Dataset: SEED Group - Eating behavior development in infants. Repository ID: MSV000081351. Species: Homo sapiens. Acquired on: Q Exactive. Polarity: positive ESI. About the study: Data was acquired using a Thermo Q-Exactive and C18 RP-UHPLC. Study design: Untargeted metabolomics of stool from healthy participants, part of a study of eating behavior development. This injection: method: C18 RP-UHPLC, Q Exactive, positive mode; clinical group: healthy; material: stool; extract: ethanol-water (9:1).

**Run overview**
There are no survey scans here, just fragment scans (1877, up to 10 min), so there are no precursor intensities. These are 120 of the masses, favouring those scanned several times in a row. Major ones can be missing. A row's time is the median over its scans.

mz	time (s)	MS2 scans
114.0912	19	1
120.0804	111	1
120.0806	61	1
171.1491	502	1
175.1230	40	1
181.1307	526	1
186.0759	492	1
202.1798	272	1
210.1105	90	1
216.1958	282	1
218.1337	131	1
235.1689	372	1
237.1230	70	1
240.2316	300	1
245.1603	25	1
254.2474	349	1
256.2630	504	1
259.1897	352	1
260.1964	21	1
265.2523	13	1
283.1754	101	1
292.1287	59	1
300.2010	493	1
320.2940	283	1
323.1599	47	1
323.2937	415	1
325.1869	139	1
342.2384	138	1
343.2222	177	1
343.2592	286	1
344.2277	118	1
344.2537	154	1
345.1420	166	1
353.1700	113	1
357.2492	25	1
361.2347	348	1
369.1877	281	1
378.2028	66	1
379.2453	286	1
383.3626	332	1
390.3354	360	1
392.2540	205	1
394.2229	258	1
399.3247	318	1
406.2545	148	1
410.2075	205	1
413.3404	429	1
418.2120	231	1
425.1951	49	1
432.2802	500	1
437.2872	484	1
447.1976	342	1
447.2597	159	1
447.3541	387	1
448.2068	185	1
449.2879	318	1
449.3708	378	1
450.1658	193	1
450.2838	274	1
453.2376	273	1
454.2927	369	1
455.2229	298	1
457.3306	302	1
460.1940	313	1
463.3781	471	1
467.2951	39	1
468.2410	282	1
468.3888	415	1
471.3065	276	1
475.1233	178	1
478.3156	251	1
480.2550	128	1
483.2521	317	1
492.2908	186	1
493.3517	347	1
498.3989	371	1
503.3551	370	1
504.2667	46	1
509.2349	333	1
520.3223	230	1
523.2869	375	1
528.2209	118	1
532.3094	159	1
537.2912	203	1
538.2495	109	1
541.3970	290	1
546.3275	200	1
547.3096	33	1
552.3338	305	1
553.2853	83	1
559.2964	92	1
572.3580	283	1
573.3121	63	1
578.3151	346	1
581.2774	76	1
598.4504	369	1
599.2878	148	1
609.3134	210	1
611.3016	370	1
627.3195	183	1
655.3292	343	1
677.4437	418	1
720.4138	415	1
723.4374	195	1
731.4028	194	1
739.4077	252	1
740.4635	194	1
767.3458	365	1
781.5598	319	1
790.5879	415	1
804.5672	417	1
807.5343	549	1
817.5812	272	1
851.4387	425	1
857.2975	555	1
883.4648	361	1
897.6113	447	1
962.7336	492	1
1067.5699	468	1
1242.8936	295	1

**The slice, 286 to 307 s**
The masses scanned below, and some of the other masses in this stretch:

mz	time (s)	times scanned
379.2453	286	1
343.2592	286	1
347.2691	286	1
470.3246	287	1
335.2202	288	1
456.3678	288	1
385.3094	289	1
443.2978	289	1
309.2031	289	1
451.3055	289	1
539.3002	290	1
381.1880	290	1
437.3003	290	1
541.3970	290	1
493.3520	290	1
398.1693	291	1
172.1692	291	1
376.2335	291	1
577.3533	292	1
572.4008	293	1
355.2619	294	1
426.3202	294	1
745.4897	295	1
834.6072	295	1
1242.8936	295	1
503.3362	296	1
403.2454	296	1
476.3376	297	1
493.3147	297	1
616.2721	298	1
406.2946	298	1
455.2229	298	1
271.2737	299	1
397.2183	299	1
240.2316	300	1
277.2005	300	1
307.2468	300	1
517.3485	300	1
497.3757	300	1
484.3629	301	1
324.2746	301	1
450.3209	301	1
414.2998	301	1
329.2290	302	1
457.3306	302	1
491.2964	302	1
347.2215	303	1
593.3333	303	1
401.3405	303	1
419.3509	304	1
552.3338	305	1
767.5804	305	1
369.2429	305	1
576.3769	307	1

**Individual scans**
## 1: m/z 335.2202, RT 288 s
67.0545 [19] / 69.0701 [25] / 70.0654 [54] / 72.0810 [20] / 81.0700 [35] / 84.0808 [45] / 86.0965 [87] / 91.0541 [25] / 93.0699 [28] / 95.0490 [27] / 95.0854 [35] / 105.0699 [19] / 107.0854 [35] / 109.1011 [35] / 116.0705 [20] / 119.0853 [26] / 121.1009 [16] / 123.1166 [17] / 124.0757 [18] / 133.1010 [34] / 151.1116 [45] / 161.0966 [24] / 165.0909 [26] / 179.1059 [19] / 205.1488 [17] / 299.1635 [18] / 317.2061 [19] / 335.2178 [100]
By mass alone: 151.1116 C10H15O+, 133.1010 C10H13+, 124.0757 C7H10NO+, 123.1166 C9H15+, 121.1009 C9H13+, 119.0853 C9H11+, 116.0705 C5H10NO2+, 109.1011 C8H13+, 107.0854 C8H11+, 105.0699 C8H9+, 95.0854 C7H11+, 95.0490 C6H7O+, 93.0699 C7H9+, 91.0541 C7H7+, 86.0965 C5H12N+, 84.0808 C5H10N+, 81.0700 C6H9+, 72.0810 C4H10N+, 70.0654 C4H8N+, 69.0701 C5H9+, 67.0545 C5H7+. Often a marker: 91.0541 (benzyl or tropylium), 86.0965 (leucine or isoleucine immonium), 84.0808 (lysine or pipecolate immonium); isomers are possible.

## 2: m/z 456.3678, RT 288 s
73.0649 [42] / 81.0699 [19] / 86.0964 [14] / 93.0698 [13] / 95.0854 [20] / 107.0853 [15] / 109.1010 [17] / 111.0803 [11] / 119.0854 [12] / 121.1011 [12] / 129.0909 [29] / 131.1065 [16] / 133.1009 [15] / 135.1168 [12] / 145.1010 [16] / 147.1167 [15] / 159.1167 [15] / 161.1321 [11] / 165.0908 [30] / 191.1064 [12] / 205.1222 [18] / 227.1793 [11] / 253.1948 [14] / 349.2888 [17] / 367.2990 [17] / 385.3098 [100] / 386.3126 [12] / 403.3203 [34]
Ion C26H50NO5+, likely [M+NH4]+ of C26H46O5; structure open. (p = 0.77).
Annotated peaks:
- 73.0649: C4H9O+
- 81.0699: C6H9+
- 93.0698: C7H9+
- 95.0854: C7H11+
- 107.0853: C8H11+
- 109.1010: C8H13+
- 111.0803: C7H11O+
- 119.0854: C9H11+
- 121.1011: C9H13+
- 129.0909: C7H13O2+
- 131.1065: C7H15O2+
- 133.1009: C10H13+
- 135.1168: C10H15+
- 145.1010: C11H13+
- 147.1167: C11H15+
- 159.1167: C12H15+
- 161.1321: C12H17+
- 165.0908: C10H13O2+
- 191.1064: C12H15O2+
- 205.1222: C13H17O2+
- 227.1793: C17H23+
- 367.2990: C26H39O+
- 385.3098: C26H41O2+
- 403.3203: C26H43O3+ loss of 2 H2O + NH3
Chance of each structure for C26H46O5 [M+NH4]+:
- CC(O)C(O)CCC(C)C1CCC2C3C(O)CC4CC(O)CCC4(C)C3CC(O)C12C: 0.12
- CC(CCC(O)C(O)CO)C1CCC2C3C(O)CC4CC(O)CCC4(C)C3CCC12C (in silico): 0.05
- CC(CCC(O)CCO)C1CCC2C3C(O)CC4CC(O)CCC4(C)C3CC(O)C12C: 0.04
- other: 0.79

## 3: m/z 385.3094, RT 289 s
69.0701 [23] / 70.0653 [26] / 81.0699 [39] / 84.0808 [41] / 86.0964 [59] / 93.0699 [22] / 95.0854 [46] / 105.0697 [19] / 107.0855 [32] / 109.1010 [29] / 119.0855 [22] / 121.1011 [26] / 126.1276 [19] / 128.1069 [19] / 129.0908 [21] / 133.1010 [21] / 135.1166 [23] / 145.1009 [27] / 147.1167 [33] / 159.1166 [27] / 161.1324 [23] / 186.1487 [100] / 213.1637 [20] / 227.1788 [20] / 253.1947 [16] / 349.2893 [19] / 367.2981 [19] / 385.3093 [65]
Precursor loses H2O to 367.2981, 2 H2O to 349.2893. By mass alone: 161.1324 C12H17+, 159.1166 C12H15+, 147.1167 C11H15+, 145.1009 C11H13+, 135.1166 C10H15+, 133.1010 C10H13+, 128.1069 C7H14NO+, 126.1276 C8H16N+, 121.1011 C9H13+, 119.0855 C9H11+, 109.1010 C8H13+, 107.0855 C8H11+, 105.0697 C8H9+, 95.0854 C7H11+, 93.0699 C7H9+, 86.0964 C5H12N+, 84.0808 C5H10N+, 81.0699 C6H9+, 70.0653 C4H8N+, 69.0701 C5H9+. Often a marker: 86.0964 (leucine or isoleucine immonium), 84.0808 (lysine or pipecolate immonium), 70.0653 (proline immonium); isomers are possible.

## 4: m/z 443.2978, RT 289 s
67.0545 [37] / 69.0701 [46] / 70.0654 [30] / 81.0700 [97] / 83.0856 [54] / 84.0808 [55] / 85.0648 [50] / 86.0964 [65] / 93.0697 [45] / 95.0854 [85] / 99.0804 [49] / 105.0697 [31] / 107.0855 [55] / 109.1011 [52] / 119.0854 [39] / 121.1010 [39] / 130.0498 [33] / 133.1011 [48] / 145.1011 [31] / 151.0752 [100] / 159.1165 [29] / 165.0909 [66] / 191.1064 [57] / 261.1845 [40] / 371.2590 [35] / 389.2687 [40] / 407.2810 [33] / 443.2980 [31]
By mass alone: 159.1165 C12H15+, 145.1011 C11H13+, 133.1011 C10H13+, 130.0498 C5H8NO3+, 121.1010 C9H13+, 119.0854 C9H11+, 109.1011 C8H13+, 107.0855 C8H11+, 105.0697 C8H9+, 99.0804 C6H11O+, 95.0854 C7H11+, 93.0697 C7H9+, 86.0964 C5H12N+, 85.0648 C5H9O+, 84.0808 C5H10N+, 83.0856 C6H11+, 81.0700 C6H9+, 70.0654 C4H8N+, 69.0701 C5H9+, 67.0545 C5H7+. Often a marker: 86.0964 (leucine or isoleucine immonium), 84.0808 (lysine or pipecolate immonium), 70.0654 (proline immonium); isomers are possible.

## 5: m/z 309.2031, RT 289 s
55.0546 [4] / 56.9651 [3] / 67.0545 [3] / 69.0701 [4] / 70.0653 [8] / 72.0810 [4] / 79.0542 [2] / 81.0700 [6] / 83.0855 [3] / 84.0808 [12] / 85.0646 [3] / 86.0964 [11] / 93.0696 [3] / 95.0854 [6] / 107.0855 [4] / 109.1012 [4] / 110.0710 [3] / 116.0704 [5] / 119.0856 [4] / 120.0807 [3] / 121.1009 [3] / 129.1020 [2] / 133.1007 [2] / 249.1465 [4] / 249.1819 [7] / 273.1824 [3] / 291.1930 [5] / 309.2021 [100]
Ranked ion formulas (unconfirmed): C14H25N6O2+ 0.81. If right, neutral C14H24N6O2, [M+H]+. Under C14H25N6O2+: fragments: 291.1930 C14H23N6O+, 273.1824 C14H21N6+, 249.1819 C12H21N6+, 249.1465 C11H17N6O+, 133.1007 C10H13+, 129.1020 C6H13N2O+, 121.1009 C9H13+, 120.0807 C8H10N+, 119.0856 C9H11+, 116.0704 C5H10NO2+, 110.0710 C5H8N3+, 109.1012 C8H13+, 107.0855 C8H11+, 95.0854 C7H11+, 93.0696 C7H9+, 86.0964 C5H12N+, 85.0646 C5H9O+, 84.0808 C5H10N+, 83.0855 C6H11+, 81.0700 C6H9+, 79.0542 C6H7+, 72.0810 C4H10N+, 70.0653 C4H8N+, 69.0701 C5H9+, 67.0545 C5H7+, 55.0546 C4H7+. Precursor loses H2O to 291.1930, 2 H2O to 273.1824, C2H4O2 to 249.1819.

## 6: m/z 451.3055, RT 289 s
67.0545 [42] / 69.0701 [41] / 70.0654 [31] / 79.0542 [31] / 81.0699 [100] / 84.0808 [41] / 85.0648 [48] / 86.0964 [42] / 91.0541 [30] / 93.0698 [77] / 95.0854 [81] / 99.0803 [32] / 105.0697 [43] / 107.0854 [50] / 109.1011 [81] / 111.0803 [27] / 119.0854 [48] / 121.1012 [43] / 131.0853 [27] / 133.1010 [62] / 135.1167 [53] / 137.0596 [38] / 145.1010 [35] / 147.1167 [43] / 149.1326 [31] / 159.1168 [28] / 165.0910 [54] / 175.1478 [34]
Ranked ion formulas (unconfirmed): C27H39N4O2+ 0.14. By mass alone: 159.1168 C12H15+, 149.1326 C11H17+, 147.1167 C11H15+, 145.1010 C11H13+, 135.1167 C10H15+, 133.1010 C10H13+, 131.0853 C10H11+, 121.1012 C9H13+, 119.0854 C9H11+, 111.0803 C7H11O+, 109.1011 C8H13+, 107.0854 C8H11+, 105.0697 C8H9+, 99.0803 C6H11O+, 95.0854 C7H11+, 93.0698 C7H9+, 91.0541 C7H7+, 86.0964 C5H12N+, 85.0648 C5H9O+, 84.0808 C5H10N+, 81.0699 C6H9+, 79.0542 C6H7+, 70.0654 C4H8N+, 69.0701 C5H9+, 67.0545 C5H7+. Often a marker: 91.0541 (benzyl or tropylium), 86.0964 (leucine or isoleucine immonium), 84.0808 (lysine or pipecolate immonium); isomers are possible.

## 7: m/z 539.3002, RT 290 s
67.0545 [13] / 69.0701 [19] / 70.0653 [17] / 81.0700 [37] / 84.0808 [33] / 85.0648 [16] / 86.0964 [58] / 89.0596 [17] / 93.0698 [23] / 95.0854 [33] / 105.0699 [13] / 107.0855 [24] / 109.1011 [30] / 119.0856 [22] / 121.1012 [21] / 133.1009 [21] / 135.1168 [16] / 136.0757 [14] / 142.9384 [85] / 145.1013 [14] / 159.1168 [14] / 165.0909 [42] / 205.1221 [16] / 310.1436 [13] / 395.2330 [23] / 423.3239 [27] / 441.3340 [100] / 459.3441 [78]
Precursor loses SO3 to 459.3441. By mass alone: 159.1168 C12H15+, 145.1013 C11H13+, 136.0757 C8H10NO+, 135.1168 C10H15+, 133.1009 C10H13+, 121.1012 C9H13+, 119.0856 C9H11+, 109.1011 C8H13+, 107.0855 C8H11+, 105.0699 C8H9+, 95.0854 C7H11+, 93.0698 C7H9+, 89.0596 C4H9O2+, 86.0964 C5H12N+, 85.0648 C5H9O+, 84.0808 C5H10N+, 81.0700 C6H9+, 70.0653 C4H8N+, 69.0701 C5H9+, 67.0545 C5H7+. Often a marker: 89.0596 (polyethylene glycol unit), 86.0964 (leucine or isoleucine immonium), 84.0808 (lysine or pipecolate immonium); isomers are possible.

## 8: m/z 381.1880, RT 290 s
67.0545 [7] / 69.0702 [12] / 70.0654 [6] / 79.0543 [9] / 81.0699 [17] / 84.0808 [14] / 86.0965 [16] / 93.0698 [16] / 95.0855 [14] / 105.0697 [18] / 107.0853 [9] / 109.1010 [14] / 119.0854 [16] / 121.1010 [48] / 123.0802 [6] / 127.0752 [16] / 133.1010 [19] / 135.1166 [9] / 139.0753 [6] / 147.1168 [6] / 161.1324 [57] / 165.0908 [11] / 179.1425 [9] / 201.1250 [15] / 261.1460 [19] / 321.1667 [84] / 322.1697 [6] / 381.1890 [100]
Precursor loses C2H4O2 to 321.1667, C6H12O6 to 201.1250. By mass alone: 161.1324 C12H17+, 147.1168 C11H15+, 135.1166 C10H15+, 133.1010 C10H13+, 127.0752 C7H11O2+, 121.1010 C9H13+, 119.0854 C9H11+, 109.1010 C8H13+, 107.0853 C8H11+, 105.0697 C8H9+, 95.0855 C7H11+, 93.0698 C7H9+, 86.0965 C5H12N+, 84.0808 C5H10N+, 81.0699 C6H9+, 79.0543 C6H7+, 70.0654 C4H8N+, 69.0702 C5H9+, 67.0545 C5H7+. Often a marker: 86.0965 (leucine or isoleucine immonium), 84.0808 (lysine or pipecolate immonium); isomers are possible.

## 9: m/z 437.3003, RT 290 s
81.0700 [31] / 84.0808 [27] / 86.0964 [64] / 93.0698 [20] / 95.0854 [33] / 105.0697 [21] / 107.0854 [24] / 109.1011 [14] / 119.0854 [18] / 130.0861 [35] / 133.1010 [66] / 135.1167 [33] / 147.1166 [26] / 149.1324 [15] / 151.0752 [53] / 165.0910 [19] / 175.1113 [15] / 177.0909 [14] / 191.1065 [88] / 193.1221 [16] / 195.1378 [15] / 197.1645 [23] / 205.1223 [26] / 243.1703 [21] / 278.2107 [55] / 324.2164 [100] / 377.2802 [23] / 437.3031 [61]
Best ion formula, uncertain: C24H41N2O5+. (p = 0.57).
Annotated peaks:
- 81.0700: C6H9+
- 84.0808: C5H10N+
- 86.0964: C5H12N+
- 93.0698: C7H9+
- 95.0854: C7H11+
- 105.0697: C8H9+
- 107.0854: C8H11+
- 109.1011: C8H13+
- 119.0854: C9H11+
- 130.0861: C6H12NO2+
- 133.1010: C10H13+
- 135.1167: C10H15+
- 147.1166: C11H15+
- 149.1324: C11H17+
- 151.0752: C9H11O2+
- 165.0910: C10H13O2+
- 175.1113: C12H15O+
- 177.0909: C11H13O2+
- 191.1065: C12H15O2+
- 193.1221: C12H17O2+
- 195.1378: C12H19O2+
- 197.1645: C11H21N2O+
- 205.1223: C13H17O2+
- 243.1703: C12H23N2O3+
- 278.2107: C17H28NO2+
- 324.2164: C18H30NO4+
- 377.2802: C22H37N2O3+ loss of C2H4O2
- 437.3031: C24H41N2O5+ (precursor)

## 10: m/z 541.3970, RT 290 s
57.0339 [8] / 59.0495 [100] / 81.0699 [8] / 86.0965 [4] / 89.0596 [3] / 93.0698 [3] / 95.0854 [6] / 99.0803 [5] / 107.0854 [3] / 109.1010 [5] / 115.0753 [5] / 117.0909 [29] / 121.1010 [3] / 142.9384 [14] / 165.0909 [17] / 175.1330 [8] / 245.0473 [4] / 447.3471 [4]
[M+H]+ of C27H56O10, probably PPG (9), CC(O)COC(C)COC(C)COC(C)COC(C)COC(C)COC(C)COC(C)COC(C)CO. (p = 0.85).
Annotated peaks:
- 57.0339: C3H5O+
- 59.0495: C3H7O+
- 81.0699: C6H9+
- 95.0854: C7H11+
- 99.0803: C6H11O+
- 109.1010: C8H13+
- 115.0753: C6H11O2+
- 117.0909: C6H13O2+
- 165.0909: C10H13O2+
- 175.1330: C9H19O3+
Chance of each structure for C27H56O10 [M+H]+:
- PPG (9), CC(O)COC(C)COC(C)COC(C)COC(C)COC(C)COC(C)COC(C)COC(C)CO: 0.85
- other: 0.15

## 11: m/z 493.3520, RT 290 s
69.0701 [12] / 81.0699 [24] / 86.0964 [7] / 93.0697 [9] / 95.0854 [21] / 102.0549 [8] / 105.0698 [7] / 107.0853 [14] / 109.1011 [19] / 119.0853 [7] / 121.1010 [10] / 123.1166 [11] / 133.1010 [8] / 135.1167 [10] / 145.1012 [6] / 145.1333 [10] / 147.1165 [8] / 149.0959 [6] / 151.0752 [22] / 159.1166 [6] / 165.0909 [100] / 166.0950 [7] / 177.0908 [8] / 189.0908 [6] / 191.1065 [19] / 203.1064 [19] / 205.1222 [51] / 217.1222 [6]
Ion C29H49O6+, likely [M+H]+ of C29H48O6; structure open. (p = 0.89).
Annotated peaks:
- 69.0701: C5H9+
- 81.0699: C6H9+
- 93.0697: C7H9+
- 95.0854: C7H11+
- 105.0698: C8H9+
- 107.0853: C8H11+
- 109.1011: C8H13+
- 119.0853: C9H11+
- 121.1010: C9H13+
- 123.1166: C9H15+
- 133.1010: C10H13+
- 135.1167: C10H15+
- 145.1012: C11H13+
- 147.1165: C11H15+
- 149.0959: C10H13O+
- 151.0752: C9H11O2+
- 159.1166: C12H15+
- 165.0909: C10H13O2+
- 177.0908: C11H13O2+
- 189.0908: C12H13O2+
- 191.1065: C12H15O2+
- 203.1064: C13H15O2+
- 205.1222: C13H17O2+
- 217.1222: C14H17O2+

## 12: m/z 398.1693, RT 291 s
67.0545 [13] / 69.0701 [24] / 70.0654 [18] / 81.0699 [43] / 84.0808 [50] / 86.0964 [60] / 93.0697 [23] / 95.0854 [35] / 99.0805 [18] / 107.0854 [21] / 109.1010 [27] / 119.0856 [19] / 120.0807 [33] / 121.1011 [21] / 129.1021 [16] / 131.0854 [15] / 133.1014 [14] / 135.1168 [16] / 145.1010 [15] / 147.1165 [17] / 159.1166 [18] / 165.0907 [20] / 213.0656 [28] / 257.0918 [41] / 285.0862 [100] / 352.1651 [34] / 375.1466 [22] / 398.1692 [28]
Ranked ion formulas (unconfirmed): C21H24N3O5+ 0.28. Precursor loses CH2O2 to 352.1651. By mass alone: 159.1166 C12H15+, 147.1165 C11H15+, 145.1010 C11H13+, 135.1168 C10H15+, 133.1014 C10H13+, 131.0854 C10H11+, 129.1021 C6H13N2O+, 121.1011 C9H13+, 120.0807 C8H10N+, 119.0856 C9H11+, 109.1010 C8H13+, 107.0854 C8H11+, 99.0805 C6H11O+, 95.0854 C7H11+, 93.0697 C7H9+, 86.0964 C5H12N+, 84.0808 C5H10N+, 81.0699 C6H9+, 70.0654 C4H8N+, 69.0701 C5H9+, 67.0545 C5H7+. Often a marker: 120.0807 (phenylalanine immonium), 86.0964 (leucine or isoleucine immonium), 84.0808 (lysine or pipecolate immonium); isomers are possible.

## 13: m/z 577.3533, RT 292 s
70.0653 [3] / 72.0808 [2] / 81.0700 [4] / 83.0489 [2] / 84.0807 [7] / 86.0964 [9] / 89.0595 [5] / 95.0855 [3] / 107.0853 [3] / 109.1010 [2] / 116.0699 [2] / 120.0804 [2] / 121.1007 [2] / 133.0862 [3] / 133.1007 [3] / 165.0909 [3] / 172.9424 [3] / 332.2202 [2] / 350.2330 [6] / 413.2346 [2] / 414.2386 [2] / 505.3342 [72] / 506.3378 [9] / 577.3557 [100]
By mass alone: 89.0595 C4H9O2+, 86.0964 C5H12N+, 84.0807 C5H10N+, 81.0700 C6H9+.

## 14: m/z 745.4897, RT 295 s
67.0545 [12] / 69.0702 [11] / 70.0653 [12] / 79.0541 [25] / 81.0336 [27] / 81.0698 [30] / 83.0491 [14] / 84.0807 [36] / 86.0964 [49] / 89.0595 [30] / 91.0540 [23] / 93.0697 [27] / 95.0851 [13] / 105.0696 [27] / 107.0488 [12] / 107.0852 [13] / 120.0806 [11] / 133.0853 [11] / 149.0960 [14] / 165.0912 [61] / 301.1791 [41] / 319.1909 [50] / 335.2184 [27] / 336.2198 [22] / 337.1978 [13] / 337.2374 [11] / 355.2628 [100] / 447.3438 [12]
By mass alone: 149.0960 C10H13O+, 120.0806 C8H10N+, 107.0852 C8H11+, 105.0696 C8H9+, 95.0851 C7H11+, 93.0697 C7H9+, 91.0540 C7H7+, 89.0595 C4H9O2+, 86.0964 C5H12N+, 84.0807 C5H10N+, 83.0491 C5H7O+, 81.0698 C6H9+, 81.0336 C5H5O+, 79.0541 C6H7+, 70.0653 C4H8N+, 69.0702 C5H9+, 67.0545 C5H7+. Often a marker: 91.0540 (benzyl or tropylium), 89.0595 (polyethylene glycol unit), 86.0964 (leucine or isoleucine immonium); isomers are possible.

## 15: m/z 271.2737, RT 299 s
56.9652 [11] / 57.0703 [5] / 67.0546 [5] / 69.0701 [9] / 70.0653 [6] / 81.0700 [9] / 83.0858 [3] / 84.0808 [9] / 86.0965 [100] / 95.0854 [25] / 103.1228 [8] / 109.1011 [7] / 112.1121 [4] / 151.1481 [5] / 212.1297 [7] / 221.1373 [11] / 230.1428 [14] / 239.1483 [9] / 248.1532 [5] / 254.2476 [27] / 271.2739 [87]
Level 3: related to the [M+H]+ ion of a known compound, CCCCCCCCCCCC(=O)NCCCCCN, with -CH2 (-14.0157 Da). Formula C16H34N2O, [M+H]+. The link is tentative.
Annotated peaks:
- 57.0703: C4H9+
- 67.0546: C5H7+
- 69.0701: C5H9+
- 81.0700: C6H9+
- 83.0858: C6H11+
- 86.0965: C5H12N+
- 95.0854: C7H11+
- 103.1228: C5H15N2+
- 109.1011: C8H13+
- 254.2476: C16H32NO+ loss of NH3
- 271.2739: C16H35N2O+ (precursor)

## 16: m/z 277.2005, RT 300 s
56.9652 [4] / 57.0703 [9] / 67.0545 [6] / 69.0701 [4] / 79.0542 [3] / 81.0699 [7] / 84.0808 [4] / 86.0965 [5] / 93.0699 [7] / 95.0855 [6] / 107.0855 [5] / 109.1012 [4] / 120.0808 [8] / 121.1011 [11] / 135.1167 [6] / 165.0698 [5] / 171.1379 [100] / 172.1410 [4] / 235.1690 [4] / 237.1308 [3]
Ion C14H29O5+, likely [M+H]+ of C14H28O5; structure open. (p = 0.94). Class: Fatty Acyls.
Annotated peaks:
- 57.0703: C4H9+
- 67.0545: C5H7+
- 81.0699: C6H9+
- 93.0699: C7H9+
- 95.0855: C7H11+
- 107.0855: C8H11+
- 121.1011: C9H13+
- 135.1167: C10H15+
- 171.1379: C10H19O2+

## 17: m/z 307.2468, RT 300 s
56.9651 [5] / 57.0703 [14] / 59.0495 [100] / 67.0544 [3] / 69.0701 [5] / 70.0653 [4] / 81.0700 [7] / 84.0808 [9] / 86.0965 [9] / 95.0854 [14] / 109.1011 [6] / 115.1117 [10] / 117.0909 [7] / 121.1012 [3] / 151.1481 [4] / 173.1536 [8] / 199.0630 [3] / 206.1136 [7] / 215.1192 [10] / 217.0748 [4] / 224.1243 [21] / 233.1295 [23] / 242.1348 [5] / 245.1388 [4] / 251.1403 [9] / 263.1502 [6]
Ion C16H35O5+, likely [M+H]+ of C16H34O5; structure open. (p = 0.92).
Annotated peaks:
- 57.0703: C4H9+
- 59.0495: C3H7O+
- 69.0701: C5H9+
- 81.0700: C6H9+
- 95.0854: C7H11+
- 109.1011: C8H13+
- 115.1117: C7H15O+
- 117.0909: C6H13O2+
- 151.1481: C11H19+
- 173.1536: C10H21O2+
Chance of each structure for C16H34O5 [M+H]+:
- 3-[3-[3-(3-butoxypropoxy)propoxy]propoxy]propan-1-ol, CCCCOCCCOCCCOCCCOCCCO: 0.39
- 2-[2-[2-(2-butoxypropoxy)propoxy]propoxy]propan-1-ol, CCCCOC(C)COC(C)COC(C)COC(C)CO: 0.09
- 2-[2-[2-(2-butan-2-yloxypropoxy)propoxy]propoxy]propan-1-ol, CCC(C)OC(C)COC(C)COC(C)COC(C)CO: 0.04
- CC(C)COC(C)COC(C)COC(C)COC(C)CO: 0.03
- other: 0.45

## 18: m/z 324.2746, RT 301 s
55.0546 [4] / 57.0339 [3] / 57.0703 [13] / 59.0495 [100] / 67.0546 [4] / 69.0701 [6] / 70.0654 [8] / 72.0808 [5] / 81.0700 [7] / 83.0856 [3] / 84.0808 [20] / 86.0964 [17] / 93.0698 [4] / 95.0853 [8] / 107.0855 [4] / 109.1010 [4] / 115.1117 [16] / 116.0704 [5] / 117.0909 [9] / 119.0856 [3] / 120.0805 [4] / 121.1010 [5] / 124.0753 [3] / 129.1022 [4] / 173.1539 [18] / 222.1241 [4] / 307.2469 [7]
Comes out with scan 17, and the two masses fit one molecule, C16H34O5, as [M+H]+ there and [M+NH4]+ here. That would make the ion C16H38NO5+.
Annotated peaks:
- 57.0703: C4H9+
- 59.0495: C3H7O+
- 69.0701: C5H9+
- 81.0700: C6H9+
- 95.0853: C7H11+
- 107.0855: C8H11+
- 115.1117: C7H15O+
- 117.0909: C6H13O2+
- 121.1010: C9H13+
- 173.1539: C10H21O2+
- 307.2469: C16H35O5+ loss of NH3

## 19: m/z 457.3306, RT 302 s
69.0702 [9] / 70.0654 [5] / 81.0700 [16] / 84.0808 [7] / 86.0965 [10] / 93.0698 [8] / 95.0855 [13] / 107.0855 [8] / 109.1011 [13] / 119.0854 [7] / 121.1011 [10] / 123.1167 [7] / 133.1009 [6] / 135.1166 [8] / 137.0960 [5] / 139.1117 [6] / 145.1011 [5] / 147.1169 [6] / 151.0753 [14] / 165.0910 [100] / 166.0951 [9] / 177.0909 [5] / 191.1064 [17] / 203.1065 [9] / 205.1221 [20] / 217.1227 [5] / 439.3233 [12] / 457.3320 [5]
Ion formula C29H45O4+; adduct and structure open. (p = 1.00).
Annotated peaks:
- 69.0702: C5H9+
- 81.0700: C6H9+
- 93.0698: C7H9+
- 95.0855: C7H11+
- 107.0855: C8H11+
- 109.1011: C8H13+
- 119.0854: C9H11+
- 121.1011: C9H13+
- 123.1167: C9H15+
- 133.1009: C10H13+
- 135.1166: C10H15+
- 137.0960: C9H13O+
- 139.1117: C9H15O+
- 145.1011: C11H13+
- 147.1169: C11H15+
- 151.0753: C9H11O2+
- 165.0910: C10H13O2+
- 177.0909: C11H13O2+
- 191.1064: C12H15O2+
- 203.1065: C13H15O2+
- 205.1221: C13H17O2+
- 217.1227: C14H17O2+
- 457.3320: C29H45O4+ (precursor)

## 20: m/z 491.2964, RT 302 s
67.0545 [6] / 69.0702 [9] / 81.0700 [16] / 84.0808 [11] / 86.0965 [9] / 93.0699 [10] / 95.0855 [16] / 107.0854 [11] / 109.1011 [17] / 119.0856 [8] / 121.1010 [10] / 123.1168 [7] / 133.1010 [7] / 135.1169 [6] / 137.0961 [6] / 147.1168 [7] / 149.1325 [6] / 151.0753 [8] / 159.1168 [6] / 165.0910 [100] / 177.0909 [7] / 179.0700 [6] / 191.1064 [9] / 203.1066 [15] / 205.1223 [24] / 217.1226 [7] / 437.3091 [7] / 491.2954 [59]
Ranked ion formulas (unconfirmed): C23H43N2O9+ 0.20. By mass alone: 159.1168 C12H15+, 149.1325 C11H17+, 147.1168 C11H15+, 137.0961 C9H13O+, 135.1169 C10H15+, 133.1010 C10H13+, 123.1168 C9H15+, 121.1010 C9H13+, 119.0856 C9H11+, 109.1011 C8H13+, 107.0854 C8H11+, 95.0855 C7H11+, 93.0699 C7H9+, 86.0965 C5H12N+, 84.0808 C5H10N+, 81.0700 C6H9+, 69.0702 C5H9+, 67.0545 C5H7+.

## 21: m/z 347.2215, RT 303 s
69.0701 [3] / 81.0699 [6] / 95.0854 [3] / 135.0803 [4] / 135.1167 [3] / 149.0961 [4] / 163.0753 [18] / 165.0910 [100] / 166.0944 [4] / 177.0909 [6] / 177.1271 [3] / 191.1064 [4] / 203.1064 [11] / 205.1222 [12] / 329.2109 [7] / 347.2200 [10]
Ion C21H31O4+, likely [M+H]+ of C21H30O4; structure open. (p = 0.93). Class: Benzopyrans.
Annotated peaks:
- 81.0699: C6H9+
- 149.0961: C10H13O+
- 163.0753: C10H11O2+
- 165.0910: C10H13O2+
- 177.0909: C11H13O2+
- 191.1064: C12H15O2+
- 203.1064: C13H15O2+
- 205.1222: C13H17O2+
- 329.2109: C21H29O3+ loss of H2O
- 347.2200: C21H31O4+ (precursor)
Chance of each structure for C21H30O4 [M+H]+:
- 7'-carboxy-alpha-tocotrienol, CC(=CCCC1(C)CCc2c(C)c(O)c(C)c(C)c2O1)CCC(=O)O: 0.38
- CCOC(=O)C(C)=CCCC1(C)CCc2c(C)c(O)c(C)c(C)c2O1: 0.13
- other: 0.49

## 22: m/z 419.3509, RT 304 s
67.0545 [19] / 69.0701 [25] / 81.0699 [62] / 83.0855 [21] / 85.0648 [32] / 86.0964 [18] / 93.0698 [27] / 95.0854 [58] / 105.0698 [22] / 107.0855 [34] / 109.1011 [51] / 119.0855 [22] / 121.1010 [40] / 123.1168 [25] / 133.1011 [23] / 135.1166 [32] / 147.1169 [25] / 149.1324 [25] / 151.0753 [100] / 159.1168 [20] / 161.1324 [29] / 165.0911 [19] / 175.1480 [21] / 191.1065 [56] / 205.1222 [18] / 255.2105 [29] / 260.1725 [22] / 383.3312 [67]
Precursor loses 2 H2O to 383.3312. By mass alone: 161.1324 C12H17+, 159.1168 C12H15+, 149.1324 C11H17+, 147.1169 C11H15+, 135.1166 C10H15+, 133.1011 C10H13+, 123.1168 C9H15+, 121.1010 C9H13+, 119.0855 C9H11+, 109.1011 C8H13+, 107.0855 C8H11+, 105.0698 C8H9+, 95.0854 C7H11+, 93.0698 C7H9+, 86.0964 C5H12N+, 85.0648 C5H9O+, 83.0855 C6H11+, 81.0699 C6H9+, 69.0701 C5H9+, 67.0545 C5H7+. Often a marker: 86.0964 (leucine or isoleucine immonium); isomers are possible.

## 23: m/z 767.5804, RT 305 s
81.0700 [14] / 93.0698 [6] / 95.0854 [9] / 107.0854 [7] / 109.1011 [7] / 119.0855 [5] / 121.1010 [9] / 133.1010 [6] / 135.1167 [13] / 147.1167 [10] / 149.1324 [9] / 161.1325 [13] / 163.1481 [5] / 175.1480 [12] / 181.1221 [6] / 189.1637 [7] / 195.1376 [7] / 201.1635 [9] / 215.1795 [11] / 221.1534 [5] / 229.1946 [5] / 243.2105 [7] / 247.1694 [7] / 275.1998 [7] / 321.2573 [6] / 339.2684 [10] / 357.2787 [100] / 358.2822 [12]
Tentatively CC(CCC(=O)OC1CCC2(C)C(CCC3C2CC(O)C2(C)C(C(C)CCC(=O)O)CCC32)C1)C1CCC2C3CCC4CC(O)CCC4(C)C3CC(O)C12C or a related isomer (C48H78O7, [M+H]+). (p = 0.51).
Annotated peaks:
- 81.0700: C6H9+
- 93.0698: C7H9+
- 95.0854: C7H11+
- 107.0854: C8H11+
- 109.1011: C8H13+
- 119.0855: C9H11+
- 121.1010: C9H13+
- 133.1010: C10H13+
- 135.1167: C10H15+
- 147.1167: C11H15+
- 149.1324: C11H17+
- 161.1325: C12H17+
- 163.1481: C12H19+
- 175.1480: C13H19+
- 181.1221: C11H17O2+
- 189.1637: C14H21+
- 195.1376: C12H19O2+
- 201.1635: C15H21+
- 215.1795: C16H23+
- 221.1534: C14H21O2+
- 229.1946: C17H25+
- 243.2105: C18H27+
- 247.1694: C16H23O2+
- 275.1998: C18H27O2+
- 321.2573: C24H33+
- 339.2684: C24H35O+
- 357.2787: C24H37O2+

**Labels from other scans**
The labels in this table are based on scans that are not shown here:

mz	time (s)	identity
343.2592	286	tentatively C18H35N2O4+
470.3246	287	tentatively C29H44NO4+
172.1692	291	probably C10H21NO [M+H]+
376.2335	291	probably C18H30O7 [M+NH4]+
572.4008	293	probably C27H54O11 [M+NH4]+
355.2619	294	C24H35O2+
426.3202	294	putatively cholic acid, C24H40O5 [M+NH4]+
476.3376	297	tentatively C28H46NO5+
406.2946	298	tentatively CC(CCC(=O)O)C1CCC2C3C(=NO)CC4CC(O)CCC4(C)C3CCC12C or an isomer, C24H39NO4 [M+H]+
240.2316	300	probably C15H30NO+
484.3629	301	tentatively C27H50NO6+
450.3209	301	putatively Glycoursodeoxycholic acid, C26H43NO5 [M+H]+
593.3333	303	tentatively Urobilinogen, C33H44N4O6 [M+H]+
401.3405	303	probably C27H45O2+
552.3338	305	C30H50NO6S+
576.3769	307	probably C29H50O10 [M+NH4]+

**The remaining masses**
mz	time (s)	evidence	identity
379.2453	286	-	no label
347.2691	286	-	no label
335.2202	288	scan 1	no label
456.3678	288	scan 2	probably C26H46O5 [M+NH4]+
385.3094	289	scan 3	no label
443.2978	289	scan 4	no label
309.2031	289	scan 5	no label
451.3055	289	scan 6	no label
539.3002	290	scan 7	no label
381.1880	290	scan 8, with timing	probably [M+Na]+ of the molecule that gives 376.2335 (C18H30O7)
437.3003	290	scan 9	tentatively C24H41N2O5+
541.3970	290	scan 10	likely PPG (9), C27H56O10 [M+H]+, usually a lab contaminant
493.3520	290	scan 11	probably C29H48O6 [M+H]+
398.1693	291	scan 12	no label
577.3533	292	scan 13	no label
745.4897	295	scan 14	no label
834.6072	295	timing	probably [2M+NH4]+ of the molecule that gives 426.3202 (putatively cholic acid)
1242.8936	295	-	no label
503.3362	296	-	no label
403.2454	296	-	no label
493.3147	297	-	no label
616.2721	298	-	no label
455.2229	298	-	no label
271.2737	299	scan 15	probably C16H34N2O [M+H]+
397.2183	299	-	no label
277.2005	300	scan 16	probably C14H28O5 [M+H]+
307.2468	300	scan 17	probably C16H34O5 [M+H]+
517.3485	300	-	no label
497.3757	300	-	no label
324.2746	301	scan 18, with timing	probably [M+NH4]+ of the molecule that gives 307.2468 (C16H34O5)
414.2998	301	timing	probably [M+H-2H2O]+ of the molecule that gives 450.3209 (putatively Glycoursodeoxycholic acid)
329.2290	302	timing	probably [M+Na]+ of the molecule that gives 307.2468 (C16H34O5)
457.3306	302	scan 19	C29H45O4+
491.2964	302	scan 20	no label
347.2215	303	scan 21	probably C21H30O4 [M+H]+
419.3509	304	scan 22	no label
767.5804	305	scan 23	tentatively CC(CCC(=O)OC1CCC2(C)C(CCC3C2CC(O)C2(C)C(C(C)CCC(=O)O)CCC32)C1)C1CCC2C3CCC4CC(O)CCC4(C)C3CC(O)C12C or an isomer, C48H78O7 [M+H]+
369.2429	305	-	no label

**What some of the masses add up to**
- At 291 s, 2 masses probably come from one molecule, C18H30O7: 376.2335 [M+NH4]+ and 381.1880 [M+Na]+.
- At 294 s, 2 masses probably come from one molecule, putatively cholic acid (C24H40O5): 426.3202 [M+NH4]+ and 834.6072 [2M+NH4]+.
- At 300 s, 3 masses probably come from one molecule, C16H34O5: 307.2468 [M+H]+, 329.2290 [M+Na]+ and 324.2746 [M+NH4]+.
- At 301 s, 2 masses probably come from one molecule, putatively Glycoursodeoxycholic acid (C26H43NO5): 450.3209 [M+H]+ and 414.2998 [M+H-2H2O]+.